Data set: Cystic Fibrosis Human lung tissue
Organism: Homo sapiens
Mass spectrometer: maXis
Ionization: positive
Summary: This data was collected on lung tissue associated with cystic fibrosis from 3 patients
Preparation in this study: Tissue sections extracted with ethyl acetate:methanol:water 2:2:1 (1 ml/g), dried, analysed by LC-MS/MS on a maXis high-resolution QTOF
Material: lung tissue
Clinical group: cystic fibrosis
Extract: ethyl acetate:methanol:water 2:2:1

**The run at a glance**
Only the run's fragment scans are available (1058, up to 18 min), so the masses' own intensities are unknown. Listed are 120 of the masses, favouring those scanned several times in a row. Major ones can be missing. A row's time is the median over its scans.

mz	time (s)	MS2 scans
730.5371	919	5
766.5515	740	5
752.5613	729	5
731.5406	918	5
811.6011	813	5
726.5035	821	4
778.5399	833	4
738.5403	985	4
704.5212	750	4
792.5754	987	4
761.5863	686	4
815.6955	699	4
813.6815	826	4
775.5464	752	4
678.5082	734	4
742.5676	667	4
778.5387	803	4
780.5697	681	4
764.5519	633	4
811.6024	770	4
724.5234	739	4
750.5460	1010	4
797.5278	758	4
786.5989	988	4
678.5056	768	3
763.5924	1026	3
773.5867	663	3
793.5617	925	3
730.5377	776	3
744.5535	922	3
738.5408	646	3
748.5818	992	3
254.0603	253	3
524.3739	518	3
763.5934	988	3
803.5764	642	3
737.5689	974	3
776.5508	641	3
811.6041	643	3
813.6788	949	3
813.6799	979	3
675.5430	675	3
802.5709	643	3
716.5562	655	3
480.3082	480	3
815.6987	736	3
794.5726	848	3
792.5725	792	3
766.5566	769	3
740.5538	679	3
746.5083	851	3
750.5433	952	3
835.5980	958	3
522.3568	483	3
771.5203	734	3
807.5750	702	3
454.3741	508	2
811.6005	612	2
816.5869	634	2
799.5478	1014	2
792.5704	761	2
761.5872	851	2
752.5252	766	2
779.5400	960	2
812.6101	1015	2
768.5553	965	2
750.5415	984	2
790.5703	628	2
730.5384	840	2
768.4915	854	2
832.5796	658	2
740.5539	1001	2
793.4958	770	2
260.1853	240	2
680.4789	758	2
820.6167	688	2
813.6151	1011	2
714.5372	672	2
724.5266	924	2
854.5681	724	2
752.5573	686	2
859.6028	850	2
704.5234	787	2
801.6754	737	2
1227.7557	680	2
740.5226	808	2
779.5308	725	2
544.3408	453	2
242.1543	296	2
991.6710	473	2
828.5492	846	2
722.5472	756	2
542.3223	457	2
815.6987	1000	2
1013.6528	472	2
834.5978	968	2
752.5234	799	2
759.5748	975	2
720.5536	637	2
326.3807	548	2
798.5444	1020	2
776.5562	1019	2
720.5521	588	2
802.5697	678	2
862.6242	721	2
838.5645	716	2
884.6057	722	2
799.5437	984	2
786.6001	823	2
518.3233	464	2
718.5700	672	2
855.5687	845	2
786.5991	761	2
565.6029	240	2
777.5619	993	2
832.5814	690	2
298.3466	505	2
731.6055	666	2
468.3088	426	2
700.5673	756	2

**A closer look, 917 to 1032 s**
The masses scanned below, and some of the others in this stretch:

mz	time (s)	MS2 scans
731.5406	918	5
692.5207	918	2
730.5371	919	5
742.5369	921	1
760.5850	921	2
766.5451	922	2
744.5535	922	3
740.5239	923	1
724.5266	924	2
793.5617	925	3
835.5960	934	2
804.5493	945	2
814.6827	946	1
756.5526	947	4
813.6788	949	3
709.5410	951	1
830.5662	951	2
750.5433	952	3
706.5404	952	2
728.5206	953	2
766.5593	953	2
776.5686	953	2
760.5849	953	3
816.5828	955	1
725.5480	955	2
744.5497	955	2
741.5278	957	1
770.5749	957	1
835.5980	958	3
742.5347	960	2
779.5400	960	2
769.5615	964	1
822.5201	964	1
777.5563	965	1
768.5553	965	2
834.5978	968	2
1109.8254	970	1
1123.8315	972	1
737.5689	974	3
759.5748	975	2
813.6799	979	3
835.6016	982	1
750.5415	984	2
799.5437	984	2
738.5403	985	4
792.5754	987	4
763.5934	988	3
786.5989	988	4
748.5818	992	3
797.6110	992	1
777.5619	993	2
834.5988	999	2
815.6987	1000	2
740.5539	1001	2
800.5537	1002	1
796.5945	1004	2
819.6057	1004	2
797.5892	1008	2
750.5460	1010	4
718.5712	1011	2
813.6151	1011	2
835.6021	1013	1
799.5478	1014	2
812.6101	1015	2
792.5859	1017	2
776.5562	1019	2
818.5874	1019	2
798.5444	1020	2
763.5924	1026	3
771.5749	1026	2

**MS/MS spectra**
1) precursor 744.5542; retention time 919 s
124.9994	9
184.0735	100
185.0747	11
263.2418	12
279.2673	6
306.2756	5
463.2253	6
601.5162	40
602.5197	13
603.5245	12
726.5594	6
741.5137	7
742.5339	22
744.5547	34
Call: Likely formula C41H78NO8P ([M+H]+, ion C41H79NO8P+). Class: Glycerophospholipids.
Assigned peaks: 279.2673 C19H35O+ | 744.5547 C41H79NO8P+ precursor

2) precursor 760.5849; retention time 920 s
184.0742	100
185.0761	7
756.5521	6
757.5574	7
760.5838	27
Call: PC 34:1, C42H82NO8P, [M+H]+; phosphatidylcholine by its class-specific fragments. Sum composition; the individual chains are not resolved.

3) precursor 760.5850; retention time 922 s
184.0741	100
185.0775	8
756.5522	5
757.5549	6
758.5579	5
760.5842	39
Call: phosphatidylcholine; PC 34:1; C42H82NO8P; [M+H]+. Sum composition; the individual chains are not resolved.

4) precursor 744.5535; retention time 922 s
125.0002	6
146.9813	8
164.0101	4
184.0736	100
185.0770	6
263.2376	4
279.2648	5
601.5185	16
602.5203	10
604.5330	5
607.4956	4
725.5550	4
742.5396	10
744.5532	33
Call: Likely formula C41H78NO8P ([M+H]+, ion C41H79NO8P+). Class: Glycerophospholipids.
Assigned peaks: 164.0101 C4H7NO4P+ | 263.2376 C18H31O+ | 601.5185 C39H69O4+ | 604.5330 C38H70NO4+ | 744.5532 C41H79NO8P+ precursor

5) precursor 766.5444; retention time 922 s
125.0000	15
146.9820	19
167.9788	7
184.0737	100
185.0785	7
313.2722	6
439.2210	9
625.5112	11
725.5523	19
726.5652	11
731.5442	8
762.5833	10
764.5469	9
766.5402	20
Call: Composition C41H78NNaO8P+; not identified further. Another ion of the same compound would help confirm this.
Assigned peaks: 313.2722 C19H37O3+ | 439.2210 C21H37NaO6P+ | 766.5402 C41H78NNaO8P+ precursor

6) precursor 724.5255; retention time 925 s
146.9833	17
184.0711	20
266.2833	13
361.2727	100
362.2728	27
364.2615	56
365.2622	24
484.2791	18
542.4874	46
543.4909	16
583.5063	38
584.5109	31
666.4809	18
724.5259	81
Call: Composition C41H75NO7P+; not identified further. Class: Glycerophospholipids.
Assigned peaks: 266.2833 C18H36N+ | 361.2727 C23H37O3+ | 484.2791 C25H43NO6P+ | 583.5063 C39H67O3+ | 666.4809 C38H69NO6P+ | 724.5259 C41H75NO7P+ precursor

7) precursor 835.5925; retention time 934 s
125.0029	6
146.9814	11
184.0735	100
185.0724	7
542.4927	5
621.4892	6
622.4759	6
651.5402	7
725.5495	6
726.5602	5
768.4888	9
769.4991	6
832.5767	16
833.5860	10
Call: Ion formula probably C47H84N2O8P+.
Assigned peaks: 542.4927 C36H64NO2+ | 726.5602 C45H77NO4P+

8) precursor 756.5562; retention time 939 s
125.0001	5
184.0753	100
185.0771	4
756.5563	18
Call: phosphatidylcholine; PC 34:3; C42H78NO8P; [M+H]+.

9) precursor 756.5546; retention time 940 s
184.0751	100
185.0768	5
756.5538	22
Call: PC 34:3, C42H78NO8P, [M+H]+; phosphatidylcholine by its class-specific fragments. Sum composition; the individual chains are not resolved.

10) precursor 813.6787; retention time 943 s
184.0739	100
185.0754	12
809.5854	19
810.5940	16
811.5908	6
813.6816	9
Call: Likely formula C47H93N2O6P ([M+H]+, ion C47H94N2O6P+).

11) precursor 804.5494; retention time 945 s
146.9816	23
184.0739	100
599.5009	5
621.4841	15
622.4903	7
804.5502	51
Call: Composition C44H80NNaO8P+; not identified further. Class: Glycerophospholipids.

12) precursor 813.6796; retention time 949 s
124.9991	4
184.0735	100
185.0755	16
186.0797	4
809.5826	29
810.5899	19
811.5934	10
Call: Likely formula C47H93N2O6P ([M+H]+, ion C47H94N2O6P+). Class: Sphingolipids.

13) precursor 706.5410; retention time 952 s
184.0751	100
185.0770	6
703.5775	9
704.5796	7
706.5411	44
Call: Fragments are those of a phosphatidylcholine. Mass fits PC 30:0, C38H76NO8P, as [M+H]+.

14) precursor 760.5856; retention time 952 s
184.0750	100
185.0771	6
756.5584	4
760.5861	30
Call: Fragments are those of a phosphatidylcholine. Mass fits PC 34:1, C42H82NO8P, as [M+H]+.

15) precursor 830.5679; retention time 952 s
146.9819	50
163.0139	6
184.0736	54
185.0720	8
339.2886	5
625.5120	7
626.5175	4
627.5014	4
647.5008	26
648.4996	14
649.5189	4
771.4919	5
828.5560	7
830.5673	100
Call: Composition C46H82NNaO8P+; not identified further. Class: Glycerophospholipids.
Assigned peaks: 163.0139 C3H9NaO4P+ | 771.4919 C43H73NaO8P+ | 830.5673 C46H82NNaO8P+ precursor

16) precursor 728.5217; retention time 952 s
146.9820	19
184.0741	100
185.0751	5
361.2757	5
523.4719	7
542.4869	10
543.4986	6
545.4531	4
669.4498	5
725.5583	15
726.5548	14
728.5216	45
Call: Composition C38H76NNaO8P+; not identified further. Class: Glycerophospholipids. Another ion of the same compound would help confirm this.
Assigned peaks: 361.2757 C23H37O3+ | 669.4498 C35H67NaO8P+ | 728.5216 C38H76NNaO8P+ precursor

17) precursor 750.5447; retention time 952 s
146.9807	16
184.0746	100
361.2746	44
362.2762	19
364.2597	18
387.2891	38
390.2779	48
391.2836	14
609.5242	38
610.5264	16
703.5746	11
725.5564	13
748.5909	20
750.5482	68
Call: Composition C43H77NO7P+; not identified further. Class: Glycerophospholipids.
Assigned peaks: 361.2746 C23H37O3+ | 364.2597 C18H39NO4P+ | 387.2891 C25H39O3+ | 609.5242 C41H69O3+ | 750.5482 C43H77NO7P+ precursor

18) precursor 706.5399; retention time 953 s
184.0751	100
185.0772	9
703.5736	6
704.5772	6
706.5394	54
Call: Level 3: PC 30:0 | C38H76NO8P | [M+H]+.

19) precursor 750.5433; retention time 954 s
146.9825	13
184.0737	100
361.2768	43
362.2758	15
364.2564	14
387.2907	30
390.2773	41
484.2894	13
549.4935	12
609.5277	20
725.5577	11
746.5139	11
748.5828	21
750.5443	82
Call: Composition C43H77NO7P+; not identified further. Class: Glycerophospholipids.
Assigned peaks: 387.2907 C25H39O3+ | 609.5277 C41H69O3+ | 750.5443 C43H77NO7P+ precursor

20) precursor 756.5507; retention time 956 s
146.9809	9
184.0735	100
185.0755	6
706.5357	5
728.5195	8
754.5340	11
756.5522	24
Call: [M+H]+ of PC 34:3, C42H78NO8P.
Assigned peaks: 706.5357 C38H77NO8P+ | 728.5195 C40H75NO8P+ | 756.5522 C42H79NO8P+ precursor

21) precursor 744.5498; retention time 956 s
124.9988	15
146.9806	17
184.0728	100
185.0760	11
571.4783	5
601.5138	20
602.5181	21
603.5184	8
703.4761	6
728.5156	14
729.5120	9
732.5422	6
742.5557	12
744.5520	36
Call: Likely formula C41H78NO8P ([M+H]+, ion C41H79NO8P+). Class: Glycerophospholipids.
Assigned peaks: 602.5181 C38H68NO4+ | 744.5520 C41H79NO8P+ precursor

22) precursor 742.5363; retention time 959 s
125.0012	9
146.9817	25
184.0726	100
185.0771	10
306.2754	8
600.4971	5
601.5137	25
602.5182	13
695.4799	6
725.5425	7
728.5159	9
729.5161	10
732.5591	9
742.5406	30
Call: Composition C41H77NO8P+; not identified further. Class: Glycerophospholipids.
Assigned peaks: 600.4971 C38H66NO4+ | 602.5182 C38H68NO4+ | 742.5406 C41H77NO8P+ precursor

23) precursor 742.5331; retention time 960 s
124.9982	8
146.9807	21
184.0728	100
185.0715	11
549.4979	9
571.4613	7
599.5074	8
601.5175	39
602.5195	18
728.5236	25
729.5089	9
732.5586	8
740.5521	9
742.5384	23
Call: Composition C41H77NO8P+; not identified further.
Assigned peaks: 549.4979 C32H70O4P+ | 599.5074 C39H67O4+ | 601.5175 C39H69O4+ | 728.5236 C40H75NO8P+ | 742.5384 C41H77NO8P+ precursor

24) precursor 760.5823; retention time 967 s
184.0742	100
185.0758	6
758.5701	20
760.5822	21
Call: phosphatidylcholine; PC 34:1; C42H82NO8P; [M+H]+.

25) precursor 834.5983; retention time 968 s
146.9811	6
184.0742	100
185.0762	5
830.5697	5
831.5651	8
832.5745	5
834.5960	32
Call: [M+H]+ of PC 40:6, C48H84NO8P.

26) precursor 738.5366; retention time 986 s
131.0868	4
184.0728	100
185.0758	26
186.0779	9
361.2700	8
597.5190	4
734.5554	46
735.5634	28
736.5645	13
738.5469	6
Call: Ion formula probably C42H77NO7P+. Some main peaks are unassigned, so the spectrum may be mixed.

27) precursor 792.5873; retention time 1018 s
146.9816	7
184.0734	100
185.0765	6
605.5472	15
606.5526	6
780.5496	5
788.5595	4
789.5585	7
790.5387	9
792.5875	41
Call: Tentatively the lipid PC O-38:6 (C46H82NO7P, [M+H]+). This scan alone may not settle the call.

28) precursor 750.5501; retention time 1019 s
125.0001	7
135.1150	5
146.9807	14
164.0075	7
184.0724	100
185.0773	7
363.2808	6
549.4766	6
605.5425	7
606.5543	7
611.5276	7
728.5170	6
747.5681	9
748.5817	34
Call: Tentatively palmitoyl monothiophosphatidylcholine, CCCCCCCCCCCCCCCC(=O)OCC(COP(=O)([O-])OCC[N+](C)(C)C)SC(=O)CCCCCCCCCCCCCCC or a related isomer (C40H80NO7PS, [M+H]+). Class: Glycerophospholipids.
Candidates for C40H80NO7PS [M+H]+, with the chance of each: palmitoyl monothiophosphatidylcholine, CCCCCCCCCCCCCCCC(=O)OCC(COP(=O)([O-])OCC[N+](C)(C)C)SC(=O)CCCCCCCCCCCCCCC (11%) | other (89%)
Assigned peaks: 606.5543 C35H77NO4P+

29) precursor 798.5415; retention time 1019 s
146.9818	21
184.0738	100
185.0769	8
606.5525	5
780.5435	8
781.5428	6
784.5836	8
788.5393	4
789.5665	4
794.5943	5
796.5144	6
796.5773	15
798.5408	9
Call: Likely the lipid PC 34:1 (C42H82NO8P, [M+K]+). Another ion of the same compound would help confirm this.

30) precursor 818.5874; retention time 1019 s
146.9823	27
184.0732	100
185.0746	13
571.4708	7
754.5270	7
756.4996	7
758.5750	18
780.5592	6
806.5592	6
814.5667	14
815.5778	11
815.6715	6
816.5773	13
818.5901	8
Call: Likely the lipid PC 36:2;O2 (C44H84NO10P, [M+H]+). This scan alone may not settle the call.

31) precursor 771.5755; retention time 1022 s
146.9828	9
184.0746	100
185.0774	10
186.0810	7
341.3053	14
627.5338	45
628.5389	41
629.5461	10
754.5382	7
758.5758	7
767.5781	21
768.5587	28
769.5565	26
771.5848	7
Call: Ion formula probably C43H81NO8P+.

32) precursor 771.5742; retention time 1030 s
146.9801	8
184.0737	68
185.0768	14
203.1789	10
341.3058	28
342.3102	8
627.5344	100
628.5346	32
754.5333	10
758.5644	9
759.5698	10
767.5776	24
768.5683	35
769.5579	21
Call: Ion formula probably C43H81NO8P+.

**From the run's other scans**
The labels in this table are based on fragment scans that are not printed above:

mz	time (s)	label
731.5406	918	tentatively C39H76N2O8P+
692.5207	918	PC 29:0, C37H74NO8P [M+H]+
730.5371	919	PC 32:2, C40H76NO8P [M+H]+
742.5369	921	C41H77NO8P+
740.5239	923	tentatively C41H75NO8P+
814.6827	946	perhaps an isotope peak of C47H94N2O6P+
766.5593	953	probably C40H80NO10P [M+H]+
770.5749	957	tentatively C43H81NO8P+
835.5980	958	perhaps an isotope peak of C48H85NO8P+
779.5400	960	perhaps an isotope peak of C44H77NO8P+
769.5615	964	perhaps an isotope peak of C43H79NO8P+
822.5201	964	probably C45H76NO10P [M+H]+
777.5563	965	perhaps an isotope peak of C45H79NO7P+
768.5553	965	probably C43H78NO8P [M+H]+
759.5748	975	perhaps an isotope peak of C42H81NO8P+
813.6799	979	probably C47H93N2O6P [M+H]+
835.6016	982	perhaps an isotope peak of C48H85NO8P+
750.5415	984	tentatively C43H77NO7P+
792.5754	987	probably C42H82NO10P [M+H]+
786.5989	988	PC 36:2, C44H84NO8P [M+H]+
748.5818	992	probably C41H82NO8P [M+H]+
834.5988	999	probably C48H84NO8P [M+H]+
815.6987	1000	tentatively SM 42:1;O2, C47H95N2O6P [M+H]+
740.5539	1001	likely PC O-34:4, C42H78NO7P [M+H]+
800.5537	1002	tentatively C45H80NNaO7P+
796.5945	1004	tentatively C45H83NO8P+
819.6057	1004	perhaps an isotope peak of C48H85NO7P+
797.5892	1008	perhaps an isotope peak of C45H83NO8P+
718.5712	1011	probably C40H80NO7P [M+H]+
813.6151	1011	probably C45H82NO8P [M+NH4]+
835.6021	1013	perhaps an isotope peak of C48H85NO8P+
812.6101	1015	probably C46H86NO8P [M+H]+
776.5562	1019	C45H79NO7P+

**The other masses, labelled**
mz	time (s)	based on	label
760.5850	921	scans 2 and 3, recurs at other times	PC 34:1, C42H82NO8P [M+H]+ (perhaps background, or a peak's tail)
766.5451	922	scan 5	probably C41H78NNaO8P+
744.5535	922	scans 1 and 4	probably C41H78NO8P [M+H]+
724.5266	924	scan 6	C41H75NO7P+
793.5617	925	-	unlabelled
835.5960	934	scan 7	tentatively C47H84N2O8P+
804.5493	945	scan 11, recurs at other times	C44H80NNaO8P+ (perhaps background, or a peak's tail)
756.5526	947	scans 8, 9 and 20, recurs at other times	PC 34:3, C42H78NO8P [M+H]+ (perhaps background, or a peak's tail)
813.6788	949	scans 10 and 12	probably C47H93N2O6P [M+H]+
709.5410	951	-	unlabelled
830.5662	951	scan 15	C46H82NNaO8P+
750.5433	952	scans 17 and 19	C43H77NO7P+
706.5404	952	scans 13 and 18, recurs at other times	PC 30:0, C38H76NO8P [M+H]+ (perhaps background, or a peak's tail)
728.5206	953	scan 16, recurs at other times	probably C38H76NNaO8P+ (perhaps background, or a peak's tail)
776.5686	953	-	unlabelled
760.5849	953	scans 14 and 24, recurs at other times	PC 34:1, C42H82NO8P [M+H]+ (perhaps background, or a peak's tail)
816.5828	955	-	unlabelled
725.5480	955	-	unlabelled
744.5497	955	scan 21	probably C41H78NO8P [M+H]+
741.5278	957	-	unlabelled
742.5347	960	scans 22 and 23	C41H77NO8P+
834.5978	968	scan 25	PC 40:6, C48H84NO8P [M+H]+
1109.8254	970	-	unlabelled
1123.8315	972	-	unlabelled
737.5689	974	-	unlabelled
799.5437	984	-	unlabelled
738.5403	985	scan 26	tentatively C42H77NO7P+ (the spectrum may be mixed)
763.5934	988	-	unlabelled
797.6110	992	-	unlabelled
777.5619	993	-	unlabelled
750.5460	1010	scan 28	tentatively palmitoyl monothiophosphatidylcholine or an isomer, C40H80NO7PS [M+H]+
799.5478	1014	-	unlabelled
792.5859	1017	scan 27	tentatively PC O-38:6, C46H82NO7P [M+H]+
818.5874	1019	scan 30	likely PC 36:2;O2, C44H84NO10P [M+H]+
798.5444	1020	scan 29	likely PC 34:1, C42H82NO8P [M+K]+
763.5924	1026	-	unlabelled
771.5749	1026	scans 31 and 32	perhaps an isotope peak of C43H81NO8P+